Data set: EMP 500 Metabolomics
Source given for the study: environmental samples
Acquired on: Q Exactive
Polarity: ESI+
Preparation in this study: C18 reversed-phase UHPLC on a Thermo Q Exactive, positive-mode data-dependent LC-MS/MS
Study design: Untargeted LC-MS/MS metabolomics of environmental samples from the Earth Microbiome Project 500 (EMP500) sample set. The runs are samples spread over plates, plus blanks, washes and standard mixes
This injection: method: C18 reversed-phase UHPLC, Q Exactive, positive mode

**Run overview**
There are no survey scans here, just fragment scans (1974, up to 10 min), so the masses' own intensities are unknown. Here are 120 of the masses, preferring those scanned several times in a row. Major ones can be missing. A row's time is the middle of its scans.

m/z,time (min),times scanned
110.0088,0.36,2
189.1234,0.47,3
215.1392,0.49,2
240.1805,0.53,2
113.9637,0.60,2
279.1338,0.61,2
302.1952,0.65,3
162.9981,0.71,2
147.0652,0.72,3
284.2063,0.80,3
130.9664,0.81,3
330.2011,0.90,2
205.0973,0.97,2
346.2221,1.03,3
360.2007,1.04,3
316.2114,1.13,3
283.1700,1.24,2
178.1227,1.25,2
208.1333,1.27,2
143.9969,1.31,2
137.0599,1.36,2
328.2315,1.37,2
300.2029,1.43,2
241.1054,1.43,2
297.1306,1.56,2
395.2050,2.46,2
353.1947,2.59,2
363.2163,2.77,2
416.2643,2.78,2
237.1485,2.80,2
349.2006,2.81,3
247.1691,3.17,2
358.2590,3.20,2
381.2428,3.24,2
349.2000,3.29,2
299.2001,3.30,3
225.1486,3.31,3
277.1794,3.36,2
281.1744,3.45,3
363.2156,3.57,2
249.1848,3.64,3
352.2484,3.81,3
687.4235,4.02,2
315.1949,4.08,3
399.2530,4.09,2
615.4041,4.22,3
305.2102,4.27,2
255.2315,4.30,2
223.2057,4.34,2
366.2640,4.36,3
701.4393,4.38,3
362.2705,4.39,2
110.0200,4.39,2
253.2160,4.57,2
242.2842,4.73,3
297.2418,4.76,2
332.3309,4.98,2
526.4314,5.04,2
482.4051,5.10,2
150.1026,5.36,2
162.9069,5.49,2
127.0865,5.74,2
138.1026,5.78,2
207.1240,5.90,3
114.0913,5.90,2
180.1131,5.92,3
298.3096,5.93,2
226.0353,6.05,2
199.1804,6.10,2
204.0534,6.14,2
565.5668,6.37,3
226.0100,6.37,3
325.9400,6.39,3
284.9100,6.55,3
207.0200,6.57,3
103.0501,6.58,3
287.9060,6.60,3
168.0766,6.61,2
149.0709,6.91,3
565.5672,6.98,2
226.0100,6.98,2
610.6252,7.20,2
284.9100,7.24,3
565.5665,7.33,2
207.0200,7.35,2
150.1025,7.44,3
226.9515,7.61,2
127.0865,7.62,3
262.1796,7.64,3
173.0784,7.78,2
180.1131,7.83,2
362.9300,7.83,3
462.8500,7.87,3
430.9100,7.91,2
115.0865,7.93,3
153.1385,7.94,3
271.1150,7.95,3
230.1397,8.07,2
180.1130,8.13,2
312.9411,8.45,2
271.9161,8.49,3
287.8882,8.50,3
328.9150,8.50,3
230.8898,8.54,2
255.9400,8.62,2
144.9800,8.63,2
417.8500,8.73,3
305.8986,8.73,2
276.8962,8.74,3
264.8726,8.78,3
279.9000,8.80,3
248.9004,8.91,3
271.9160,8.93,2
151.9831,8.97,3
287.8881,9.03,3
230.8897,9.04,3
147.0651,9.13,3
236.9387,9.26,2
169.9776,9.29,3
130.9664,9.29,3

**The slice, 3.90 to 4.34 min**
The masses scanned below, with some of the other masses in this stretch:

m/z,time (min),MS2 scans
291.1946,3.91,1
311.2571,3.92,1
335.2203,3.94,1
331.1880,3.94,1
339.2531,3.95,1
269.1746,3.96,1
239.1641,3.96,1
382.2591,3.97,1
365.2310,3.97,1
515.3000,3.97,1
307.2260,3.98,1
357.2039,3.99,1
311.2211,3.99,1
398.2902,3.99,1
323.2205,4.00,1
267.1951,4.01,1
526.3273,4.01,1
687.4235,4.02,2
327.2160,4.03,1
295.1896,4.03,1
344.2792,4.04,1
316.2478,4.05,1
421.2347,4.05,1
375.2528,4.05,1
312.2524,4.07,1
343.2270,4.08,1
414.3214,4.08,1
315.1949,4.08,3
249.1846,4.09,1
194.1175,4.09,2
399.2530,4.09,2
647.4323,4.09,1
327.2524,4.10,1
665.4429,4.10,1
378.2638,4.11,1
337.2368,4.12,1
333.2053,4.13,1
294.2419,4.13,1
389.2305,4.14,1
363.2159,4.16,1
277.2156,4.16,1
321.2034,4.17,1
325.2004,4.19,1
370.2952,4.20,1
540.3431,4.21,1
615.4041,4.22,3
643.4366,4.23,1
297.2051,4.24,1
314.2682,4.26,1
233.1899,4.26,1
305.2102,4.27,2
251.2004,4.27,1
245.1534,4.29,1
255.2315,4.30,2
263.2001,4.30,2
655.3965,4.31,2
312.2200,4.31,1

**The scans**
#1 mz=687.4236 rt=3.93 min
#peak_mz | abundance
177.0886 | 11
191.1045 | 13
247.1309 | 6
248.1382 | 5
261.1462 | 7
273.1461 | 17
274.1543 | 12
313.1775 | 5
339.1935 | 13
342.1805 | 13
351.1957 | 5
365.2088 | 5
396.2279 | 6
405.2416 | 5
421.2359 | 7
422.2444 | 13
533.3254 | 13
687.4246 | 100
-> No annotation.

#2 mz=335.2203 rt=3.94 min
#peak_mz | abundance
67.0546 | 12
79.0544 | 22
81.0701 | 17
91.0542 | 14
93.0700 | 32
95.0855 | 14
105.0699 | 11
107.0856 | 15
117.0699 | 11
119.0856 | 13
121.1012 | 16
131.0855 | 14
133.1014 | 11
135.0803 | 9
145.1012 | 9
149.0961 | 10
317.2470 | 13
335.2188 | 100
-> [M+H]+, C20H30O4, CC(C)C1(O)C=C2C(=O)CC3C(C)(C(=O)O)CCCC3(C)C2CC1, 7-hydroxy-1,4a-dimethyl-9-oxo-7-propan-2-yl-2,3,4,4b,5,6,10,10a-octahydrophenanthrene-1-carboxylic acid [level 2]. (Lipids and lipid-like molecules > Prenol lipids).
Assigned peaks: 67.0546 C5H7+; 79.0544 C6H7+; 81.0701 C6H9+; 91.0542 C7H7+; 93.0700 C7H9+; 95.0855 C7H11+; 105.0699 C8H9+; 107.0856 C8H11+; 117.0699 C9H9+; 119.0856 C9H11+; 121.1012 C9H13+; 131.0855 C10H11+; 133.1014 C10H13+; 135.0803 C9H11O+; 145.1012 C11H13+; 149.0961 C10H13O+; 335.2188 C20H31O4+ (precursor)

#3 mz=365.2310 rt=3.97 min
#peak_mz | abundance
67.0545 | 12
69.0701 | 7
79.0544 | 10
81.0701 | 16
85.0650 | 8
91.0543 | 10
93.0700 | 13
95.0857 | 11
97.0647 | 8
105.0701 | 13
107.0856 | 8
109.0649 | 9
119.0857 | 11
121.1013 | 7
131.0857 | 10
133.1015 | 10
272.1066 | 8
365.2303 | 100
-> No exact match. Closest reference: 7-hydroxy-1,4a-dimethyl-9-oxo-7-propan-2-yl-2,3,4,4b,5,6,10,10a-octahydrophenanthrene-1-carboxylic acid, CC(C)C1(O)C=C2C(=O)CC3C(C)(C(=O)O)CCCC3(C)C2CC1 ([M+H]+ 335.2217), shifted by +30.0106 (+CH2O). Ion C21H33O5+, neutral C21H32O5. Treat the relationship as a lead only.
Assigned peaks: 67.0545 C5H7+; 69.0701 C5H9+; 79.0544 C6H7+; 81.0701 C6H9+; 85.0650 C5H9O+; 91.0543 C7H7+; 93.0700 C7H9+; 95.0857 C7H11+; 97.0647 C6H9O+; 105.0701 C8H9+; 107.0856 C8H11+; 109.0649 C7H9O+; 119.0857 C9H11+; 121.1013 C9H13+; 131.0857 C10H11+; 133.1015 C10H13+; 365.2303 C21H33O5+ (precursor)

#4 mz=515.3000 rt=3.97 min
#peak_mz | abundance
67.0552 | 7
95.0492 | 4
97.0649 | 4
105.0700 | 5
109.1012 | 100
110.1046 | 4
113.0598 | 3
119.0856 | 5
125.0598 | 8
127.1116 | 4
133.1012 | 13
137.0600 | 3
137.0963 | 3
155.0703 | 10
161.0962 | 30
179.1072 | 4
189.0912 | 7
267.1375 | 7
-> Composition C30H43O7+; not identified further.
Assigned peaks: 67.0552 C5H7+; 95.0492 C6H7O+; 105.0700 C8H9+; 109.1012 C8H13+; 119.0856 C9H11+; 125.0598 C7H9O2+; 133.1012 C10H13+; 155.0703 C8H11O3+; 161.0962 C11H13O+; 189.0912 C12H13O2+; 267.1375 C18H19O2+
Chance of each structure for C30H42O7 [M+H]+: Cucurbitacin I, CC(C)(O)C=CC(=O)C(C)(O)C1C(O)CC2(C)C3CC=C4C(C=C(O)C(=O)C4(C)C)C3(C)C(=O)CC12C (0.17); Maltepolide A, COC1CC2OC1C=C(C)C(O)CC=CC=C(C)C(=O)C(C)C=C(C)C(=O)OC(C=CC1OC1C)C2C (0.06); Laulimalide, C=C1CC(C)CC2CC=CC(CC=CC(=O)OC(C(O)C=CC3CC(C)=CCO3)CC3OC3C(O)C1)O2 (0.03); something else (0.74)

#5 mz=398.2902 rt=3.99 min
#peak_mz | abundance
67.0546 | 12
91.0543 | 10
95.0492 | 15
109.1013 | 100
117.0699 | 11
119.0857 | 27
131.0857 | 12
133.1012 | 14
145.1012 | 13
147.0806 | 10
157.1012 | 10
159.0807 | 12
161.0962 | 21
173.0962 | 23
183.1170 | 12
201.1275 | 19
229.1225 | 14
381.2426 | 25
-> Likely formula C22H36O5 ([M+NH4]+, ion C22H40NO5+).
Assigned peaks: 67.0546 C5H7+; 91.0543 C7H7+; 95.0492 C6H7O+; 109.1013 C8H13+; 117.0699 C9H9+; 119.0857 C9H11+; 131.0857 C10H11+; 133.1012 C10H13+; 145.1012 C11H13+; 147.0806 C10H11O+; 157.1012 C12H13+; 159.0807 C11H11O+; 161.0962 C11H13O+; 173.0962 C12H13O+; 183.1170 C14H15+; 201.1275 C14H17O+

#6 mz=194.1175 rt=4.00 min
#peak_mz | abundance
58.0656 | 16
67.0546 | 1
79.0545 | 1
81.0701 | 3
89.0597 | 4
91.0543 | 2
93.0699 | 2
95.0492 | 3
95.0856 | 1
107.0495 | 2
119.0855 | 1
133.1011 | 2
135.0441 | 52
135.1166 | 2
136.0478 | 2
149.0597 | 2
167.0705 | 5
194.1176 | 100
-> Composition C11H16NO2+; not identified further.
Assigned peaks: 58.0656 C3H8N+; 81.0701 C6H9+; 93.0699 C7H9+; 95.0492 C6H7O+; 107.0495 C7H7O+; 135.0441 C8H7O2+; 194.1176 C11H16NO2+ (precursor)

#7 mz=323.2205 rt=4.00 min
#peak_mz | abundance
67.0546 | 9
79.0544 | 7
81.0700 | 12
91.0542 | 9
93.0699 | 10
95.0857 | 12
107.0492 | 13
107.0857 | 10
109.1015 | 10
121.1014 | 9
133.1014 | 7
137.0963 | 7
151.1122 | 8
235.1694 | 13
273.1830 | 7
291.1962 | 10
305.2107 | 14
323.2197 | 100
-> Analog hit: FA 18:3;O2 | [M+H-H2O]+ | delta +30.0106 | +CH2O. That gives C19H31O4+. The link is tentative.
Assigned peaks: 67.0546 C5H7+; 79.0544 C6H7+; 81.0700 C6H9+; 91.0542 C7H7+; 93.0699 C7H9+; 95.0857 C7H11+; 107.0492 C7H7O+; 107.0857 C8H11+; 109.1015 C8H13+; 121.1014 C9H13+; 133.1014 C10H13+; 137.0963 C9H13O+; 151.1122 C10H15O+; 305.2107 C19H29O3+; 323.2197 C19H31O4+ (precursor)

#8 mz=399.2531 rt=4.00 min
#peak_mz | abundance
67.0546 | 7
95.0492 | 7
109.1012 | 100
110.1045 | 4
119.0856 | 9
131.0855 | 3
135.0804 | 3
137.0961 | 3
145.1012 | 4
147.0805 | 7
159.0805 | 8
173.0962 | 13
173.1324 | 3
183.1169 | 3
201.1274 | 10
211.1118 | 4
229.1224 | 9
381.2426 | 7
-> Composition C25H35O4+; not identified further. Likely class: Prenol lipids.
Assigned peaks: 67.0546 C5H7+; 95.0492 C6H7O+; 109.1012 C8H13+; 119.0856 C9H11+; 145.1012 C11H13+; 147.0805 C10H11O+; 159.0805 C11H11O+; 173.0962 C12H13O+; 201.1274 C14H17O+; 211.1118 C15H15O+; 229.1224 C15H17O2+; 381.2426 C25H33O3+

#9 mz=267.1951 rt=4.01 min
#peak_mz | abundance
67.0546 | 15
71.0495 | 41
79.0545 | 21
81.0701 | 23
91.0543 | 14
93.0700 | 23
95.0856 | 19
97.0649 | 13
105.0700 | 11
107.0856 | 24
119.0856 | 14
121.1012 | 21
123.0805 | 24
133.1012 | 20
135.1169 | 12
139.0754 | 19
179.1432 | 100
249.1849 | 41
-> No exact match. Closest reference: FA 18:3;O ([M+H]+ 295.2268), shifted by -28.0313 (-C2H4). Formula C16H26O3, [M+H]+. Suggests C2H4 fewer (chain two carbons shorter). Treat the relationship as a lead only.
Assigned peaks: 67.0546 C5H7+; 71.0495 C4H7O+; 79.0545 C6H7+; 81.0701 C6H9+; 91.0543 C7H7+; 93.0700 C7H9+; 95.0856 C7H11+; 97.0649 C6H9O+; 105.0700 C8H9+; 107.0856 C8H11+; 119.0856 C9H11+; 121.1012 C9H13+; 123.0805 C8H11O+; 133.1012 C10H13+; 135.1169 C10H15+; 179.1432 C12H19O+; 249.1849 C16H25O2+

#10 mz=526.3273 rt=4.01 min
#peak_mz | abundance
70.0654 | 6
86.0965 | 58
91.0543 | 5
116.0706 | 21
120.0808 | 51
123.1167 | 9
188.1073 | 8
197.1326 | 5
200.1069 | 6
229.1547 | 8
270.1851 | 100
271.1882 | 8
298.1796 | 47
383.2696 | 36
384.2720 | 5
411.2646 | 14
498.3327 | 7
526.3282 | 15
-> Likely formula C30H43N3O5 ([M+H]+, ion C30H44N3O5+).
Assigned peaks: 70.0654 C4H8N+; 86.0965 C5H12N+; 91.0543 C7H7+; 116.0706 C5H10NO2+; 120.0808 C8H10N+; 123.1167 C9H15+; 188.1073 C12H14NO+; 197.1326 C15H17+; 200.1069 C13H14NO+; 229.1547 C11H21N2O3+; 270.1851 C18H24NO+; 298.1796 C19H24NO2+; 383.2696 C24H35N2O2+; 411.2646 C25H35N2O3+; 498.3327 C29H44N3O4+; 526.3282 C30H44N3O5+ (precursor)

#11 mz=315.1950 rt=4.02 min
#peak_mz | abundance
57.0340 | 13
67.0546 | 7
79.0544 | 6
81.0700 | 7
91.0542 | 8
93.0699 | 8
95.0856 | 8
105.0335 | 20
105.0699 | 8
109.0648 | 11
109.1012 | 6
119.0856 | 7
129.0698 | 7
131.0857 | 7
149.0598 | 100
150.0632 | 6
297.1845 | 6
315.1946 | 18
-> Composition C20H27O3+; not identified further.
Assigned peaks: 57.0340 C3H5O+; 67.0546 C5H7+; 79.0544 C6H7+; 81.0700 C6H9+; 91.0542 C7H7+; 93.0699 C7H9+; 95.0856 C7H11+; 105.0335 C7H5O+; 105.0699 C8H9+; 109.0648 C7H9O+; 109.1012 C8H13+; 119.0856 C9H11+; 129.0698 C10H9+; 131.0857 C10H11+; 149.0598 C9H9O2+; 297.1845 C20H25O2+; 315.1946 C20H27O3+ (precursor)

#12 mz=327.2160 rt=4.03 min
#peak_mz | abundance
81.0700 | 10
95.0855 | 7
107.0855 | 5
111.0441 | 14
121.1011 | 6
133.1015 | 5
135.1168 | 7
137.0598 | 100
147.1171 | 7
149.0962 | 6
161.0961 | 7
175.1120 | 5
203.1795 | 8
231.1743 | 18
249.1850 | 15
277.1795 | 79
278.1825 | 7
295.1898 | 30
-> Likely formula C18H30O5 ([M+H]+, ion C18H31O5+).
Assigned peaks: 81.0700 C6H9+; 95.0855 C7H11+; 107.0855 C8H11+; 111.0441 C6H7O2+; 121.1011 C9H13+; 133.1015 C10H13+; 135.1168 C10H15+; 137.0598 C8H9O2+; 147.1171 C11H15+; 149.0962 C10H13O+; 161.0961 C11H13O+; 175.1120 C12H15O+; 203.1795 C15H23+; 231.1743 C16H23O+; 249.1850 C16H25O2+; 277.1795 C17H25O3+; 295.1898 C17H27O4+
Chance of each structure for C18H30O5 [M+H]+: 11-(2-methoxy-3,4-dimethyl-5-oxofuran-2-yl)undecanoic acid, COC1(CCCCCCCCCCC(=O)O)OC(=O)C(C)=C1C (0.41); COC(=O)CCCCCCCCCCC1(O)OC(=O)C(C)=C1C (0.11); something else (0.48)

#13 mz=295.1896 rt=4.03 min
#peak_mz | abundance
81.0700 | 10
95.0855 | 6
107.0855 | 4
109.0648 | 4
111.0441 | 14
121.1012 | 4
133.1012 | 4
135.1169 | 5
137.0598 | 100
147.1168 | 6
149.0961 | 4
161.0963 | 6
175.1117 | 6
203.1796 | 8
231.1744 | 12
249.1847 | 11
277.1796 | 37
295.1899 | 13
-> Composition C17H27O4+; not identified further.
Assigned peaks: 81.0700 C6H9+; 95.0855 C7H11+; 109.0648 C7H9O+; 111.0441 C6H7O2+; 121.1012 C9H13+; 135.1169 C10H15+; 137.0598 C8H9O2+; 147.1168 C11H15+; 149.0961 C10H13O+; 161.0963 C11H13O+; 175.1117 C12H15O+; 203.1796 C15H23+; 231.1744 C16H23O+; 249.1847 C16H25O2+; 277.1796 C17H25O3+; 295.1899 C17H27O4+ (precursor)

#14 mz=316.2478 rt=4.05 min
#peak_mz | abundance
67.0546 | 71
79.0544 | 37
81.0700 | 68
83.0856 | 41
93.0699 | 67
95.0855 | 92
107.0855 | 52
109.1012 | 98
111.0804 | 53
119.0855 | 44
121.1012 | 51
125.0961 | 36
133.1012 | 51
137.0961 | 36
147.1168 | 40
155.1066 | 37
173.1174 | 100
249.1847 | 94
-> Likely formula C17H30O4 ([M+NH4]+, ion C17H34NO4+).
Assigned peaks: 67.0546 C5H7+; 79.0544 C6H7+; 81.0700 C6H9+; 83.0856 C6H11+; 93.0699 C7H9+; 95.0855 C7H11+; 107.0855 C8H11+; 109.1012 C8H13+; 111.0804 C7H11O+; 119.0855 C9H11+; 121.1012 C9H13+; 125.0961 C8H13O+; 133.1012 C10H13+; 137.0961 C9H13O+; 147.1168 C11H15+; 155.1066 C9H15O2+; 173.1174 C9H17O3+; 249.1847 C16H25O2+

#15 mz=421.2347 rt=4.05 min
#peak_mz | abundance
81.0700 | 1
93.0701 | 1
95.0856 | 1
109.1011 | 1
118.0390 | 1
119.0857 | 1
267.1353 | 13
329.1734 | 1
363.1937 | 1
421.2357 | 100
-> Likely formula C25H34O4 ([M+Na]+, ion C25H34NaO4+). Likely class: Prenol lipids.
Assigned peaks: 81.0700 C6H9+; 93.0701 C7H9+; 95.0856 C7H11+; 109.1011 C8H13+; 119.0857 C9H11+; 267.1353 C16H20NaO2+; 421.2357 C25H34NaO4+ (precursor)

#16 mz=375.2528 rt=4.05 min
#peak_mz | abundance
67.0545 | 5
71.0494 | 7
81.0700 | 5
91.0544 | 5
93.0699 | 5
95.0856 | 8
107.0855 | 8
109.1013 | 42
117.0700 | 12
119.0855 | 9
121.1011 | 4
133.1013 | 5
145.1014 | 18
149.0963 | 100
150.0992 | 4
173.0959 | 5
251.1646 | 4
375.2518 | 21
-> Likely formula C23H34O4 ([M+H]+, ion C23H35O4+).
Assigned peaks: 67.0545 C5H7+; 71.0494 C4H7O+; 81.0700 C6H9+; 91.0544 C7H7+; 93.0699 C7H9+; 95.0856 C7H11+; 107.0855 C8H11+; 109.1013 C8H13+; 117.0700 C9H9+; 119.0855 C9H11+; 133.1013 C10H13+; 145.1014 C11H13+; 149.0963 C10H13O+; 173.0959 C12H13O+; 251.1646 C15H23O3+; 375.2518 C23H35O4+ (precursor)
Chance of each structure for C23H34O4 [M+H]+: CC(=O)CCCC(O)C(O)C=CC=CC#CC=CC1(O)CCCCCCC1 (0.05); 7-hydroxy-17-methoxydocosa-5,8,10,13,15,19-hexaenoic acid, CCC=CCC(C=CC=CCC=CC=CC(O)C=CCCCC(=O)O)OC (0.03); something else (0.92)

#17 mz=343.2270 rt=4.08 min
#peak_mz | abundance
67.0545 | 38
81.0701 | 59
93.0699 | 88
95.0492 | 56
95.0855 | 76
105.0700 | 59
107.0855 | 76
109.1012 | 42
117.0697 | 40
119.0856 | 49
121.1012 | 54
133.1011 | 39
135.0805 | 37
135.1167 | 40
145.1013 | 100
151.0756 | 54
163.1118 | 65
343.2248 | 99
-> Composition C22H31O3+; not identified further.
Assigned peaks: 67.0545 C5H7+; 81.0701 C6H9+; 93.0699 C7H9+; 95.0492 C6H7O+; 95.0855 C7H11+; 105.0700 C8H9+; 107.0855 C8H11+; 109.1012 C8H13+; 117.0697 C9H9+; 119.0856 C9H11+; 121.1012 C9H13+; 133.1011 C10H13+; 135.0805 C9H11O+; 135.1167 C10H15+; 145.1013 C11H13+; 151.0756 C9H11O2+; 163.1118 C11H15O+; 343.2248 C22H31O3+ (precursor)

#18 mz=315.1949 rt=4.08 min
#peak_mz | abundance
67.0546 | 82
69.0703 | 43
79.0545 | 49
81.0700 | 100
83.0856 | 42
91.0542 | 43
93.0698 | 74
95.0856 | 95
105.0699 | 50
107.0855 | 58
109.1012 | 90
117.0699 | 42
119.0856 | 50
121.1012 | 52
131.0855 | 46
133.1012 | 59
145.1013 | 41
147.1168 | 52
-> Composition C20H27O3+; not identified further.
Assigned peaks: 67.0546 C5H7+; 69.0703 C5H9+; 79.0545 C6H7+; 81.0700 C6H9+; 83.0856 C6H11+; 91.0542 C7H7+; 93.0698 C7H9+; 95.0856 C7H11+; 105.0699 C8H9+; 107.0855 C8H11+; 109.1012 C8H13+; 117.0699 C9H9+; 119.0856 C9H11+; 121.1012 C9H13+; 131.0855 C10H11+; 133.1012 C10H13+; 145.1013 C11H13+; 147.1168 C11H15+

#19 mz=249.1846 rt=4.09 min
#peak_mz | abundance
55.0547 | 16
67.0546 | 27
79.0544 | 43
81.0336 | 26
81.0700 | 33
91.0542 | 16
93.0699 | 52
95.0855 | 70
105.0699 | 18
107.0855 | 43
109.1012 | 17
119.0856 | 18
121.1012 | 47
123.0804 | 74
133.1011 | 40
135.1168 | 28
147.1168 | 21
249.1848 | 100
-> Appears at about the same time as scan 9, and the two masses fit one molecule, C16H26O3, as [M+H]+ there and [M+H-H2O]+ here. So this ion is probably C16H25O2+.
Assigned peaks: 55.0547 C4H7+; 67.0546 C5H7+; 79.0544 C6H7+; 81.0336 C5H5O+; 81.0700 C6H9+; 91.0542 C7H7+; 93.0699 C7H9+; 95.0855 C7H11+; 105.0699 C8H9+; 107.0855 C8H11+; 109.1012 C8H13+; 119.0856 C9H11+; 121.1012 C9H13+; 123.0804 C8H11O+; 133.1011 C10H13+; 135.1168 C10H15+; 147.1168 C11H15+; 249.1848 C16H25O2+ (precursor)

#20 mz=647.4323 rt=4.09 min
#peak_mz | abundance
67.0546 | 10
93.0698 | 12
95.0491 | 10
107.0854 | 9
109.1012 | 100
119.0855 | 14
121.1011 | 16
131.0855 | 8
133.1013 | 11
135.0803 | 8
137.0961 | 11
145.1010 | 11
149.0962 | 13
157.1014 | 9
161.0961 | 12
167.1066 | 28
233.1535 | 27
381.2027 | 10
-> Likely formula C41H58O6 ([M+H]+, ion C41H59O6+). Likely class: Prenol lipids.
Assigned peaks: 67.0546 C5H7+; 93.0698 C7H9+; 95.0491 C6H7O+; 107.0854 C8H11+; 109.1012 C8H13+; 119.0855 C9H11+; 121.1011 C9H13+; 131.0855 C10H11+; 133.1013 C10H13+; 135.0803 C9H11O+; 137.0961 C9H13O+; 145.1010 C11H13+; 149.0962 C10H13O+; 157.1014 C12H13+; 161.0961 C11H13O+; 167.1066 C10H15O2+; 233.1535 C15H21O2+

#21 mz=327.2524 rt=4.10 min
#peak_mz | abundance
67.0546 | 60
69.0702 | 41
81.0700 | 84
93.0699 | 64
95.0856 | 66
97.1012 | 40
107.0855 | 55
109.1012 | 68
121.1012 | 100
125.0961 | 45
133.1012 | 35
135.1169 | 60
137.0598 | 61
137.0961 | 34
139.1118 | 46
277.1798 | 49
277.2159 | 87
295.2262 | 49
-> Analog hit: FA 18:1;O methyl ester | [M+H-H2O]+ | delta +31.9898 | +O2. Ion formula C19H35O4+. The scaffold is a hypothesis.
Assigned peaks: 67.0546 C5H7+; 69.0702 C5H9+; 81.0700 C6H9+; 93.0699 C7H9+; 95.0856 C7H11+; 97.1012 C7H13+; 107.0855 C8H11+; 109.1012 C8H13+; 121.1012 C9H13+; 125.0961 C8H13O+; 133.1012 C10H13+; 135.1169 C10H15+; 137.0598 C8H9O2+; 137.0961 C9H13O+; 139.1118 C9H15O+; 277.2159 C18H29O2+; 295.2262 C18H31O3+

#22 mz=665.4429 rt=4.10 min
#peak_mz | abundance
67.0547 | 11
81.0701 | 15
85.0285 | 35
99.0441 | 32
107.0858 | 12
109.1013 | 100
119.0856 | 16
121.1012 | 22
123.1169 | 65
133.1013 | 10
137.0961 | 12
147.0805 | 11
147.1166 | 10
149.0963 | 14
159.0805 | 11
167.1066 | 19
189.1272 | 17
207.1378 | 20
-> Small ions: 147.1166 C11H15+, 133.1013 C10H13+, 123.1169 C9H15+, 121.1012 C9H13+, 119.0856 C9H11+, 109.1013 C8H13+, 107.0858 C8H11+, 85.0285 C4H5O2+, 81.0701 C6H9+, 67.0547 C5H7+. Ranked ion formulas (unconfirmed): C41H61O7+, score 0.11.

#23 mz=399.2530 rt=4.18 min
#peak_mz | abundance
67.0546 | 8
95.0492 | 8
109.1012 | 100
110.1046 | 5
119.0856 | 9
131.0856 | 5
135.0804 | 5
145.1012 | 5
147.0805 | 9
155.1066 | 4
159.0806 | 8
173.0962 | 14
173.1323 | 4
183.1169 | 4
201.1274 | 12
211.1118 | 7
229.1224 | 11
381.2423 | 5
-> Elutes with scan 15, and the two masses fit one molecule, C25H34O4, as [M+Na]+ there and [M+H]+ here. The ion is then C25H35O4+.
Assigned peaks: 67.0546 C5H7+; 95.0492 C6H7O+; 109.1012 C8H13+; 119.0856 C9H11+; 131.0856 C10H11+; 135.0804 C9H11O+; 145.1012 C11H13+; 147.0805 C10H11O+; 159.0806 C11H11O+; 173.0962 C12H13O+; 173.1323 C13H17+; 183.1169 C14H15+; 201.1274 C14H17O+; 211.1118 C15H15O+; 229.1224 C15H17O2+; 381.2423 C25H33O3+

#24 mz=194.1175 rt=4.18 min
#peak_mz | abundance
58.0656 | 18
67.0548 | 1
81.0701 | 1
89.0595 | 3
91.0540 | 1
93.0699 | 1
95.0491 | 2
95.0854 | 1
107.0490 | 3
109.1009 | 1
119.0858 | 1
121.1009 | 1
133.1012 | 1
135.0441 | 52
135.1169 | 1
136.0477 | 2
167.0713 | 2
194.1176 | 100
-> Composition C11H16NO2+; not identified further.
Assigned peaks: 58.0656 C3H8N+; 107.0490 C7H7O+; 135.0441 C8H7O2+; 194.1176 C11H16NO2+ (precursor)

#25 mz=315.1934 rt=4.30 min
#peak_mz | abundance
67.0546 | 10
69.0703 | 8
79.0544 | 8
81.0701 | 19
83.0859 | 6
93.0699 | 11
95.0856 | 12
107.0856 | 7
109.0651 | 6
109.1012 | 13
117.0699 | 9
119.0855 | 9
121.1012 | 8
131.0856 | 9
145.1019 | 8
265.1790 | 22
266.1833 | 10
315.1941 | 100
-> Likely formula C18H28O3 ([M+Na]+, ion C18H28NaO3+).
Assigned peaks: 67.0546 C5H7+; 69.0703 C5H9+; 79.0544 C6H7+; 81.0701 C6H9+; 83.0859 C6H11+; 93.0699 C7H9+; 95.0856 C7H11+; 107.0856 C8H11+; 109.0651 C7H9O+; 109.1012 C8H13+; 117.0699 C9H9+; 119.0855 C9H11+; 121.1012 C9H13+; 131.0856 C10H11+; 145.1019 C11H13+; 315.1941 C18H28NaO3+ (precursor)

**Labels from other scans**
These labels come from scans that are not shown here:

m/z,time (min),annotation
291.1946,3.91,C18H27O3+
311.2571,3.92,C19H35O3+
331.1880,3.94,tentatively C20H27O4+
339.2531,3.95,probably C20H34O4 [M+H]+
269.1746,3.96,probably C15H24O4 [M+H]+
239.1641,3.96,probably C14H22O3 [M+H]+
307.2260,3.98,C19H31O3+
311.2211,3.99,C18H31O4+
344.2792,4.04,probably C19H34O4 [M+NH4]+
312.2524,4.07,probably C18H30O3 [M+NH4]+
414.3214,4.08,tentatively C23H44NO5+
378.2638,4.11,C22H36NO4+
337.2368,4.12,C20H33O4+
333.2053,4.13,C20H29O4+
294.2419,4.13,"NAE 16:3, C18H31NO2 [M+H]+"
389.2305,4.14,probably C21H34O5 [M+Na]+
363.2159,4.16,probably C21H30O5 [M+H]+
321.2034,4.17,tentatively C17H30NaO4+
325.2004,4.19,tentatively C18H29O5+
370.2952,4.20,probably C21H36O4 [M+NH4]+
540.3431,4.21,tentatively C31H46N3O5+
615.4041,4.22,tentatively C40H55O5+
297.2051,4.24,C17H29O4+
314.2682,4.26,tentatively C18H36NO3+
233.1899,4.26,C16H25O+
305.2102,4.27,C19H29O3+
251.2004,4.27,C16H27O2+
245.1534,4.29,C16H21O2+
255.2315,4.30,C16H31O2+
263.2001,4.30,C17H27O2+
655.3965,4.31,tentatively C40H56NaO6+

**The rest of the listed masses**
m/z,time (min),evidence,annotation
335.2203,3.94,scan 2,"putatively 7-hydroxy-1,4a-dimethyl-9-oxo-7-propan-2-yl-2,3,4,4b,5,6,10,10a-octahydrophenanthrene-1-carboxylic acid, C20H30O4 [M+H]+"
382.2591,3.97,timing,probably [M+NH4]+ of the molecule that gives 365.2310 (C21H32O5)
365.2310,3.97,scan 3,probably C21H32O5 [M+H]+
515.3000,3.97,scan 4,C30H43O7+
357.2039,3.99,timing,probably [M+Na]+ of the molecule that gives 335.2203 (C20H30O4)
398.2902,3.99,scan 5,probably C22H36O5 [M+NH4]+
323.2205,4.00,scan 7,C19H31O4+
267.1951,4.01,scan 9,probably C16H26O3 [M+H]+
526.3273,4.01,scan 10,probably C30H43N3O5 [M+H]+
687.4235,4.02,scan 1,unknown
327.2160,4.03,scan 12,probably C18H30O5 [M+H]+
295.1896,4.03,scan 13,C17H27O4+
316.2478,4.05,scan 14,probably C17H30O4 [M+NH4]+
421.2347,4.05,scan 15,probably C25H34O4 [M+Na]+
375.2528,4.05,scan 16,probably C23H34O4 [M+H]+
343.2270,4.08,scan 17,C22H31O3+
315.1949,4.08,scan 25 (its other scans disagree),probably C18H28O3 [M+Na]+
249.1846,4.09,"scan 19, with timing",probably [M+H-H2O]+ of the molecule that gives 267.1951 (C16H26O3)
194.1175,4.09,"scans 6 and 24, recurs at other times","C11H16NO2+ (perhaps background, or a peak's tail)"
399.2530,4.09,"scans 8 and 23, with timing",probably [M+H]+ of the molecule that gives 421.2347 (C25H34O4)
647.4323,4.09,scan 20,probably C41H58O6 [M+H]+
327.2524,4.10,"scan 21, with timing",probably [M+H]+ of the molecule that gives 344.2792 (C19H34O4)
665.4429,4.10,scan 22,unknown
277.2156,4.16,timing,probably [M+H-NH3]+ of the molecule that gives 294.2419 (NAE 16:3)
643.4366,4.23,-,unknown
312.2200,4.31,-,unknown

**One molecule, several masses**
- At 3.94 min, 2 masses probably come from one molecule, putatively 7-hydroxy-1,4a-dimethyl-9-oxo-7-propan-2-yl-2,3,4,4b,5,6,10,10a-octahydrophenanthrene-1-carboxylic acid (C20H30O4): 335.2203 [M+H]+ and 357.2039 [M+Na]+.
- At 3.97 min, 2 masses probably come from one molecule, C21H32O5: 365.2310 [M+H]+ and 382.2591 [M+NH4]+.
- At 4.01 min, 2 masses probably come from one molecule, C16H26O3: 267.1951 [M+H]+ and 249.1846 [M+H-H2O]+.
- At 4.04 min, 2 masses probably come from one molecule, C19H34O4: 344.2792 [M+NH4]+ and 327.2524 [M+H]+.
- At 4.05 min, 2 masses probably come from one molecule, C25H34O4: 421.2347 [M+Na]+ and 399.2530 [M+H]+.
- At 4.13 min, 2 masses probably come from one molecule, NAE 16:3 (C18H31NO2): 294.2419 [M+H]+ and 277.2156 [M+H-NH3]+.